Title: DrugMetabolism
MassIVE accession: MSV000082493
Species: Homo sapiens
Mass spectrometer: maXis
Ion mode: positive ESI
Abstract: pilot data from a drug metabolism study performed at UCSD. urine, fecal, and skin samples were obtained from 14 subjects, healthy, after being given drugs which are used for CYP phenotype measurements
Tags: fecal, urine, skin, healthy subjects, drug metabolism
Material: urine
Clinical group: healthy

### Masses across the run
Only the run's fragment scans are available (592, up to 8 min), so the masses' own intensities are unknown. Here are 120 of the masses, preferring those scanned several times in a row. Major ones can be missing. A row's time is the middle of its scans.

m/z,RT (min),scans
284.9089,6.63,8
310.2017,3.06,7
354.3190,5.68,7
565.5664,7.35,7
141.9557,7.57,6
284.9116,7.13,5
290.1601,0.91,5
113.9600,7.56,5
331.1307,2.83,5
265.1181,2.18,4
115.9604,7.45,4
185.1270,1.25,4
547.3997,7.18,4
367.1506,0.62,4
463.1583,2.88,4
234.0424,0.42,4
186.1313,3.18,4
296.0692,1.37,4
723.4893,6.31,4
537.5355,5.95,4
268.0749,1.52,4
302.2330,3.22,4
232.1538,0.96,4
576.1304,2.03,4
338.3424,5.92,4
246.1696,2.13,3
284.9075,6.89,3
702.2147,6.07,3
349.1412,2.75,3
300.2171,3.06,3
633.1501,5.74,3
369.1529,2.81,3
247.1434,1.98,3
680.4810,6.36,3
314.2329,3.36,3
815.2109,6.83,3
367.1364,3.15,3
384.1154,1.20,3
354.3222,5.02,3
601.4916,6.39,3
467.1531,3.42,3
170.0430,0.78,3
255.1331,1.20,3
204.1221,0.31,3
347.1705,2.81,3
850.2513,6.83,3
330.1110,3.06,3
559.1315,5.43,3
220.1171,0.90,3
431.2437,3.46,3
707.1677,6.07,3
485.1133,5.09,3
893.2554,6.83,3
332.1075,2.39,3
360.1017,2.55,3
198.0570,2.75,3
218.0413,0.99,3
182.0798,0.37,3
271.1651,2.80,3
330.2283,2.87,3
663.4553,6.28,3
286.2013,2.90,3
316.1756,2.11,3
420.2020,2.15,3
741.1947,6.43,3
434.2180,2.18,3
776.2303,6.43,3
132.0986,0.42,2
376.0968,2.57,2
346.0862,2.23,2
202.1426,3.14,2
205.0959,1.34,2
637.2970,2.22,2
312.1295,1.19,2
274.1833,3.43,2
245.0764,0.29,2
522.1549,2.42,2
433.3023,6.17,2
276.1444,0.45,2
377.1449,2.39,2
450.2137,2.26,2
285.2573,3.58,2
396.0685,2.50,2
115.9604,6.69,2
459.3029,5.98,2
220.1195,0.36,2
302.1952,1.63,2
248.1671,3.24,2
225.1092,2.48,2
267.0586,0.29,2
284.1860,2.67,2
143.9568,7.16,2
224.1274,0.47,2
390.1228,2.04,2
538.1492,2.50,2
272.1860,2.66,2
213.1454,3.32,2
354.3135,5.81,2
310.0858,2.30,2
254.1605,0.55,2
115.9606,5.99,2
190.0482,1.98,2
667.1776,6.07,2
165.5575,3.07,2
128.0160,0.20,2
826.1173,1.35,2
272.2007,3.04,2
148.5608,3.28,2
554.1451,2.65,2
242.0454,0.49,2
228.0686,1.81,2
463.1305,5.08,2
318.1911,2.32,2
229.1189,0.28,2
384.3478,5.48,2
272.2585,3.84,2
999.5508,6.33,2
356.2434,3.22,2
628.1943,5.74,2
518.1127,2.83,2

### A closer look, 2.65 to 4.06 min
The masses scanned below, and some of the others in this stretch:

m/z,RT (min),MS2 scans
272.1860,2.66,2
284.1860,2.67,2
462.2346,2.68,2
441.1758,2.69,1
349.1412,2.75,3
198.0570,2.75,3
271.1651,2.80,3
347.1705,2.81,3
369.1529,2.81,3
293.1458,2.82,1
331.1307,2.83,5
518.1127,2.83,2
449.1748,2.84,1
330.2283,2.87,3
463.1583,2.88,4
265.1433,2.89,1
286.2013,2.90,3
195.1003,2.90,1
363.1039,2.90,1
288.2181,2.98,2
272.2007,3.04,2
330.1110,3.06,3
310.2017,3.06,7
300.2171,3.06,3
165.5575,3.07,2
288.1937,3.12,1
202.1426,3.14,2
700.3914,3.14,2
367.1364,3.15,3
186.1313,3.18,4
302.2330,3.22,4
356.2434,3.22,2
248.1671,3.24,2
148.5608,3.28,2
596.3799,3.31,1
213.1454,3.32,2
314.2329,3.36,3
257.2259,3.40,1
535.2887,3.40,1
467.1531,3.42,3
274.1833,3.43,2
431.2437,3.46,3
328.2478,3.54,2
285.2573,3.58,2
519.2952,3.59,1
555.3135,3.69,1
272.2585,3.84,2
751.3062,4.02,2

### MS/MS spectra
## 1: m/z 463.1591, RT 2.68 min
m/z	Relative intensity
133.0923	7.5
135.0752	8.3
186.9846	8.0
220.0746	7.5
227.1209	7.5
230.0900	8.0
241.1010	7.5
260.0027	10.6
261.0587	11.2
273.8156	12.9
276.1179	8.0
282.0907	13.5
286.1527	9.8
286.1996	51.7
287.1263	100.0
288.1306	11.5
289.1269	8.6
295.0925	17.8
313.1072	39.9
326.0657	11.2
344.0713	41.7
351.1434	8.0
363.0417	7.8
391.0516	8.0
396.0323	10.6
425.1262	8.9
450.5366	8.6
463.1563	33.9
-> Best ion formula, uncertain: C21H28NaO10+. This scan alone may not settle the call.
Fragment ions:
  463.1563 = C21H28NaO10+ precursor
  313.1072 = C18H17O5+

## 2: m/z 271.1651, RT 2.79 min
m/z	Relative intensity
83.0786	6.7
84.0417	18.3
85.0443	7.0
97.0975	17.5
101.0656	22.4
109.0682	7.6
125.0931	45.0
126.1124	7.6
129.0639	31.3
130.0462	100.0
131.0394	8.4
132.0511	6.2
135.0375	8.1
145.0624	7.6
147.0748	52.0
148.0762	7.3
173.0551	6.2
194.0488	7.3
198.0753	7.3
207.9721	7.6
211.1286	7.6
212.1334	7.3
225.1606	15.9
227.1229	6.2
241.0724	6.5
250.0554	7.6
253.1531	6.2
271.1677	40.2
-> The ion is C13H23N2O4+. This scan alone may not settle the call.

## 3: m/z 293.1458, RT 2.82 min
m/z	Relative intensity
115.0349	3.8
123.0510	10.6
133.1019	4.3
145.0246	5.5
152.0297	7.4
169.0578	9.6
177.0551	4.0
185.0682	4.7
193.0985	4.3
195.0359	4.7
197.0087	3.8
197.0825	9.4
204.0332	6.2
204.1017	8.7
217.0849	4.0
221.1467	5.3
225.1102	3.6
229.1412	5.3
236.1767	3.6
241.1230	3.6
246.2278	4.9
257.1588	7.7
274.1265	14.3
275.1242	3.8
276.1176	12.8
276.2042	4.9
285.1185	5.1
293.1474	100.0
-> Best ion formula, uncertain: C13H22N2NaO4+. This scan alone may not settle the call.
Fragment ions:
  293.1474 = C13H22N2NaO4+ precursor
  276.1176 = C13H19NNaO4+ loss of NH3
  221.1467 = C9H21N2O4+ loss of C4HNa
  204.1017 = C12H14NO2+
  195.0359 = C6H8N2NaO4+ loss of C7H14
  177.0551 = C10H9O3+
  169.0578 = C5H10N2NaO3+
  152.0297 = C5H7NNaO3+
  133.1019 = C10H13+
  123.0510 = C4H8N2NaO+
  115.0349 = C3H8NaO3+

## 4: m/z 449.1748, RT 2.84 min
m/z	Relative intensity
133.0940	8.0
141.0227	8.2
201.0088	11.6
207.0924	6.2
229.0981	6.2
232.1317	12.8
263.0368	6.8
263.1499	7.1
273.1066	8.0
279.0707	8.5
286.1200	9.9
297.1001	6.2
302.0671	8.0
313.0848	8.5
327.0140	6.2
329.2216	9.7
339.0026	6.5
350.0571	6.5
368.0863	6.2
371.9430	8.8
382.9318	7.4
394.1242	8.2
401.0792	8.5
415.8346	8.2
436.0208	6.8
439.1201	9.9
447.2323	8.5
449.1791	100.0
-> Best ion formula, uncertain: C21H30NaO9+. Another ion of the same compound would help confirm this.

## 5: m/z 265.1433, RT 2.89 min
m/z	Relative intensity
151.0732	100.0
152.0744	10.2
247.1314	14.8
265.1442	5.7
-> [M+H]+ of C15H20O4; best candidate, uncertain: Gamma-CEHC, Cc1c(O)cc2c(c1C)OC(C)(CCC(=O)O)CC2. Class: Benzopyrans.
Fragment ions:
  265.1442 = C15H21O4+ precursor
  247.1314 = C15H19O3+ loss of H2O
  151.0732 = C9H11O2+
Candidates for C15H20O4 [M+H]+, with the chance of each:
  Gamma-CEHC, Cc1c(O)cc2c(c1C)OC(C)(CCC(=O)O)CC2 51%
  Cc1cc(O)c(C)c2c1OC(C)(CCC(=O)O)CC2 19%
  Cc1cc2c(c(C)c1O)CC(CC(=O)O)C(C)(C)O2 14%
  Cc1cc2c(c(C)c1O)CCC(C)(CCC(=O)O)O2 5%
  none of these 11%

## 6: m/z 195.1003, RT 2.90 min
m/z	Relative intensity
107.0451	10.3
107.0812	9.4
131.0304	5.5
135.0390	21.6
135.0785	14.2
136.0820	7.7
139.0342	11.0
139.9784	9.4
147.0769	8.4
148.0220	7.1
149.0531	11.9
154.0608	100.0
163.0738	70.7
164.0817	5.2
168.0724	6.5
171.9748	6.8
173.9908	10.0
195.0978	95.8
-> Mass differences fit CH4O to 163.0738, C2H4O2 to 135.0785. Candidate ion formulas, none certain: C11H15O3+, score 0.47. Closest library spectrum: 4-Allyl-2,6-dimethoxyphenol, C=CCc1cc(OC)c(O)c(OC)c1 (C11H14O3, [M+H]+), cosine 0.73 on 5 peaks; too weak to name it.

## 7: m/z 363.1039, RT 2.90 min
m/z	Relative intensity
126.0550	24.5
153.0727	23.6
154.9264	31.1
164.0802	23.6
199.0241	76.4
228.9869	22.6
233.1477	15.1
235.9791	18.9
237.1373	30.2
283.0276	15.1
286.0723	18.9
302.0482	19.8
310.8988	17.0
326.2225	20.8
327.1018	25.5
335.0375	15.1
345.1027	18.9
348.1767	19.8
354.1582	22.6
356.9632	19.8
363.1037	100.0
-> Best ion formula, uncertain: C16H20NaO8+. This scan alone may not settle the call. Much of the strong signal is not assigned to this ion.

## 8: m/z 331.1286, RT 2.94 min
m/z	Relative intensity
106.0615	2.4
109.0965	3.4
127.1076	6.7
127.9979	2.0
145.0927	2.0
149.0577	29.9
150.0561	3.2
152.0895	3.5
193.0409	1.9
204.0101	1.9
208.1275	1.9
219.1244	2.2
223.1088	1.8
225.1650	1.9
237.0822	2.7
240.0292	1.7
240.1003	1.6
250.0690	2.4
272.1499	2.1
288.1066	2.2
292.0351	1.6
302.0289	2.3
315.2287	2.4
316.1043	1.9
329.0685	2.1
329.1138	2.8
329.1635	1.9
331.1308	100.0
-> [M+H]+ of C17H19N3O2S; a weak lead is Ufiprazole, COc1ccc2nc(SCc3ncc(C)c(OC)c3C)[nH]c2c1 or something close to it. What was isolated is the M+1 isotope of that ion.

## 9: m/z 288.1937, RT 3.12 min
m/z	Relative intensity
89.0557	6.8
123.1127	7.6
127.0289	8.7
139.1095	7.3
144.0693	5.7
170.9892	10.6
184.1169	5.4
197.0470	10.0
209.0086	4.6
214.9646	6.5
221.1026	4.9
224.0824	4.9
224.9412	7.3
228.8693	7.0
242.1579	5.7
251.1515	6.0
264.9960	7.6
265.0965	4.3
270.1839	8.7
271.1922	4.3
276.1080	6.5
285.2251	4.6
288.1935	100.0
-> Best ion formula, uncertain: C18H26NO2+. This scan alone may not settle the call.

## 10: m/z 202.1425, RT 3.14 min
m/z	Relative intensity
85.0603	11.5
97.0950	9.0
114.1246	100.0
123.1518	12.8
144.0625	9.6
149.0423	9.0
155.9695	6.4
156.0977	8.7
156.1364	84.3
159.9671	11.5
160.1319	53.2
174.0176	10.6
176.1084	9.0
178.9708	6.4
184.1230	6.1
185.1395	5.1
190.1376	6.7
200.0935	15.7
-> The ion is C10H20NO3+. This scan alone may not settle the call.

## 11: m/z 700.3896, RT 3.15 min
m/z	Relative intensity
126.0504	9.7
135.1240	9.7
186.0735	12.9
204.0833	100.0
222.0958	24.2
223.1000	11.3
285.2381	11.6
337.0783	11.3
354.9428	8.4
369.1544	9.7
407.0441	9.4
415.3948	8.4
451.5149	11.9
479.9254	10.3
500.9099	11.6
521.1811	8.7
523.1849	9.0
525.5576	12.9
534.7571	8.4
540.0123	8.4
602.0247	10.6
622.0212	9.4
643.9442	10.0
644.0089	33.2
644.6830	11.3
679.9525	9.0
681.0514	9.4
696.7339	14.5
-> Best ion formula, uncertain: C35H58NO13+. This scan alone may not settle the call. Much of the strong signal is not assigned to this ion.

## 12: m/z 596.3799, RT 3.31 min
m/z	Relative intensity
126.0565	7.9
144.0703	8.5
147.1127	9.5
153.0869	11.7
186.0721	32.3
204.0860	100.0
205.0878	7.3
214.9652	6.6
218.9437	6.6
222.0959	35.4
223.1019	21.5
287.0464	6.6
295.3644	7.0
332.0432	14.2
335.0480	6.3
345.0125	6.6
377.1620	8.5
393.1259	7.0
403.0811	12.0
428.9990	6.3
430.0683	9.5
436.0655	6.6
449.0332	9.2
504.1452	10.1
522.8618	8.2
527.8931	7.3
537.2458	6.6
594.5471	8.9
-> Best ion formula, uncertain: C32H54NO9+.
Fragment ions:
  222.0959 = C8H16NO6+
  204.0860 = C8H14NO5+
Candidates for C32H53NO9 [M+H]+, with the chance of each:
  CC(=O)NC1C(OC2CCC3(C)C(C2)CC(O)C2C3CCC3(C)C(C(C)CCC(=O)O)CCC23)OC(CO)C(O)C1O 34%
  CC(=O)NC1C(OC2CCC3(C)C(CCC4C3CC(O)C3(C)C(C(C)CCC(=O)O)CCC43)C2)OC(CO)C(O)C1O 13%
  CC(=O)NC1C(OC2CCC3(C)C(C2)C(O)CC2C4CCC(C(C)CCC(=O)O)C4(C)CCC23)OC(CO)C(O)C1O 10%
  CC(=O)NC1C(OC2CC3CC(O)CCC3(C)C3CCC4(C)C(C(C)CCC(=O)O)CCC4C23)OC(CO)C(O)C1O 7%
  CC(=O)NC1C(OC2CC3C4CCC(C(C)CCC(=O)O)C4(C)CCC3C3(C)CCC(O)CC23)OC(CO)C(O)C1O 6%
  none of these 30%

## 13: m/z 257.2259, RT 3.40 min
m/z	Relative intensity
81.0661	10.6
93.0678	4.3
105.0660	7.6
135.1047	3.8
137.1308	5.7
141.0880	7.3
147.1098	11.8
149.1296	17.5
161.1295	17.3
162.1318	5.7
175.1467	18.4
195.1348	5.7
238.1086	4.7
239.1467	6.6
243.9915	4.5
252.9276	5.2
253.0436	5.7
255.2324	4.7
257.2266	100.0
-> Best ion formula, uncertain: C19H29+. This scan alone may not settle the call.

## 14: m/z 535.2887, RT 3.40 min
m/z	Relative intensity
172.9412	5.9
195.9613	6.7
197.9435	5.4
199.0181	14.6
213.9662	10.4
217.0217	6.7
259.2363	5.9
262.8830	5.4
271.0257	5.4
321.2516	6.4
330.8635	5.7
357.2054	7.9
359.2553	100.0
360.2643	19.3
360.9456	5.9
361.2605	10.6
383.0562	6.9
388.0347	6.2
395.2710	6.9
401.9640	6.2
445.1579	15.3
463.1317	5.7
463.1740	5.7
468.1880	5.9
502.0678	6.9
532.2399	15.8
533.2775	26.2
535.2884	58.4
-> Best ion formula, uncertain: C27H44NaO9+. This scan alone may not settle the call.
Fragment ions:
  535.2884 = C27H44NaO9+ precursor
  395.2710 = C21H40NaO5+
  361.2605 = C19H37O6+
  357.2054 = C20H30NaO4+

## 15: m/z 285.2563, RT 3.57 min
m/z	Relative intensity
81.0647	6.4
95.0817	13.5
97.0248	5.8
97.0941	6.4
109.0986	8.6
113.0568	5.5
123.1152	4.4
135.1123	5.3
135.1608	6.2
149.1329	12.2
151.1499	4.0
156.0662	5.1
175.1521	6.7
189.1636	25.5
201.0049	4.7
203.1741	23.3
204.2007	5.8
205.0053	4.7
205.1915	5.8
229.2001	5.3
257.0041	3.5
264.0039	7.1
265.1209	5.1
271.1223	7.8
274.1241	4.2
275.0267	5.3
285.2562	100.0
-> Best ion formula, uncertain: C21H33+. This scan alone may not settle the call.

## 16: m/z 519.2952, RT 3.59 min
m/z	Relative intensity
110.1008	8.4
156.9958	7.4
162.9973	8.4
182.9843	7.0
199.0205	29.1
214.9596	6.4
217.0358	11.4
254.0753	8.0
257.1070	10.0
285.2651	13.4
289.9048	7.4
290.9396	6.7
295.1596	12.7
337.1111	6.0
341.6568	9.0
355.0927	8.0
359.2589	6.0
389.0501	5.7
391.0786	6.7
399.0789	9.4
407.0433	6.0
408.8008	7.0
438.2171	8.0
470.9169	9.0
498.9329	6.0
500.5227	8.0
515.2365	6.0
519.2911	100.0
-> Best ion formula, uncertain: C27H44NaO8+. This scan alone may not settle the call.

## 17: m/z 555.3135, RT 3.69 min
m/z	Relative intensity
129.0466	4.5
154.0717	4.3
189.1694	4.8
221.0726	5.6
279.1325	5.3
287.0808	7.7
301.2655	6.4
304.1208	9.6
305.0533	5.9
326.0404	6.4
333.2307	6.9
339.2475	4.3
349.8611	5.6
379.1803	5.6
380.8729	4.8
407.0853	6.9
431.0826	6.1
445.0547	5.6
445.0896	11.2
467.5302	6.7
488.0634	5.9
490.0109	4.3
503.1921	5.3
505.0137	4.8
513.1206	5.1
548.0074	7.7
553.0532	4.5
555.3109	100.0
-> Best ion formula, uncertain: C27H48NaO10+. Another ion of the same compound would help confirm this.

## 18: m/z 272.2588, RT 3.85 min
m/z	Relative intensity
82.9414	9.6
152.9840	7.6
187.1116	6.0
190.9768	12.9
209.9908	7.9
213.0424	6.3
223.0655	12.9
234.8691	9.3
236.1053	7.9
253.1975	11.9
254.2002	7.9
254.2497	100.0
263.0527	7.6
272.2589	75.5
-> Best ion formula, uncertain: C16H34NO2+.

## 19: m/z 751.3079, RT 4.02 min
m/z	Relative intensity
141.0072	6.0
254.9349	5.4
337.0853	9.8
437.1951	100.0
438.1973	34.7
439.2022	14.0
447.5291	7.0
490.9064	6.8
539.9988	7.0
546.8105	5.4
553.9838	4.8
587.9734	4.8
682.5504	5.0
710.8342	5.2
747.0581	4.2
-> Candidate ion formulas, none certain: C40H51N2O8S2+, score 0.40.

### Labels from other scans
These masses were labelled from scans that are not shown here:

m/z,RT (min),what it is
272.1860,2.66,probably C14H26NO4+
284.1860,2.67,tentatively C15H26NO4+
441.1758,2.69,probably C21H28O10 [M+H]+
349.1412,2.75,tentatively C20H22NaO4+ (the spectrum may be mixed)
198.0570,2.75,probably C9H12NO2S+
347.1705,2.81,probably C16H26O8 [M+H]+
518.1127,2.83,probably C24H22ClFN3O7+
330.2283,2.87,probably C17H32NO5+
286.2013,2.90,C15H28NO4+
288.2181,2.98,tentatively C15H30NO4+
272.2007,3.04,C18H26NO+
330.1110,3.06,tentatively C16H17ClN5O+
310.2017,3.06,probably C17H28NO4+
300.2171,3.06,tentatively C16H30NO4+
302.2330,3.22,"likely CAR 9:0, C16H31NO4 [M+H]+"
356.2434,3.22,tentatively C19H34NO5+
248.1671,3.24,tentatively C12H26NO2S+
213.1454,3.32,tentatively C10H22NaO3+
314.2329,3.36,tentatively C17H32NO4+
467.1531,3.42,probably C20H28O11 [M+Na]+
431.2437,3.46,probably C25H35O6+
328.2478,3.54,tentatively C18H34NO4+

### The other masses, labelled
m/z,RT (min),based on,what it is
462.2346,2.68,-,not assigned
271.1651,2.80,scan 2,probably C13H23N2O4+
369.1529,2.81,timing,probably [M+Na]+ of the molecule that gives 347.1705 (C16H26O8)
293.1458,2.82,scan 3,tentatively C13H22N2NaO4+
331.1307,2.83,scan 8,perhaps an isotope peak of C17H20N3O2S+
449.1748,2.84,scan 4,tentatively C21H30NaO9+
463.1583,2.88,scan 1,tentatively C21H28NaO10+
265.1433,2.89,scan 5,"tentatively Gamma-CEHC, C15H20O4 [M+H]+"
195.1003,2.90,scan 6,not assigned
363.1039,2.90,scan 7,tentatively C16H20NaO8+ (the spectrum may be mixed)
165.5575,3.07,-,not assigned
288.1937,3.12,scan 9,tentatively C18H26NO2+
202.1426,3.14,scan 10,probably C10H20NO3+
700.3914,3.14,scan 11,tentatively C35H58NO13+ (the spectrum may be mixed)
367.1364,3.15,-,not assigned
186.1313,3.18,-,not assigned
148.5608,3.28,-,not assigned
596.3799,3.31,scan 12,tentatively C32H54NO9+
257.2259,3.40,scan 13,tentatively C19H29+
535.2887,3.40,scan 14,tentatively C27H44NaO9+
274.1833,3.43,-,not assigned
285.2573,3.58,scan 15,tentatively C21H33+
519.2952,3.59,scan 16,tentatively C27H44NaO8+
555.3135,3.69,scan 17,tentatively C27H48NaO10+
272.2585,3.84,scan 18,tentatively C16H34NO2+
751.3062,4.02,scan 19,not assigned

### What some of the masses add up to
- At 2.81 min, 2 masses probably come from one molecule, C16H26O8: 347.1705 [M+H]+ and 369.1529 [M+Na]+.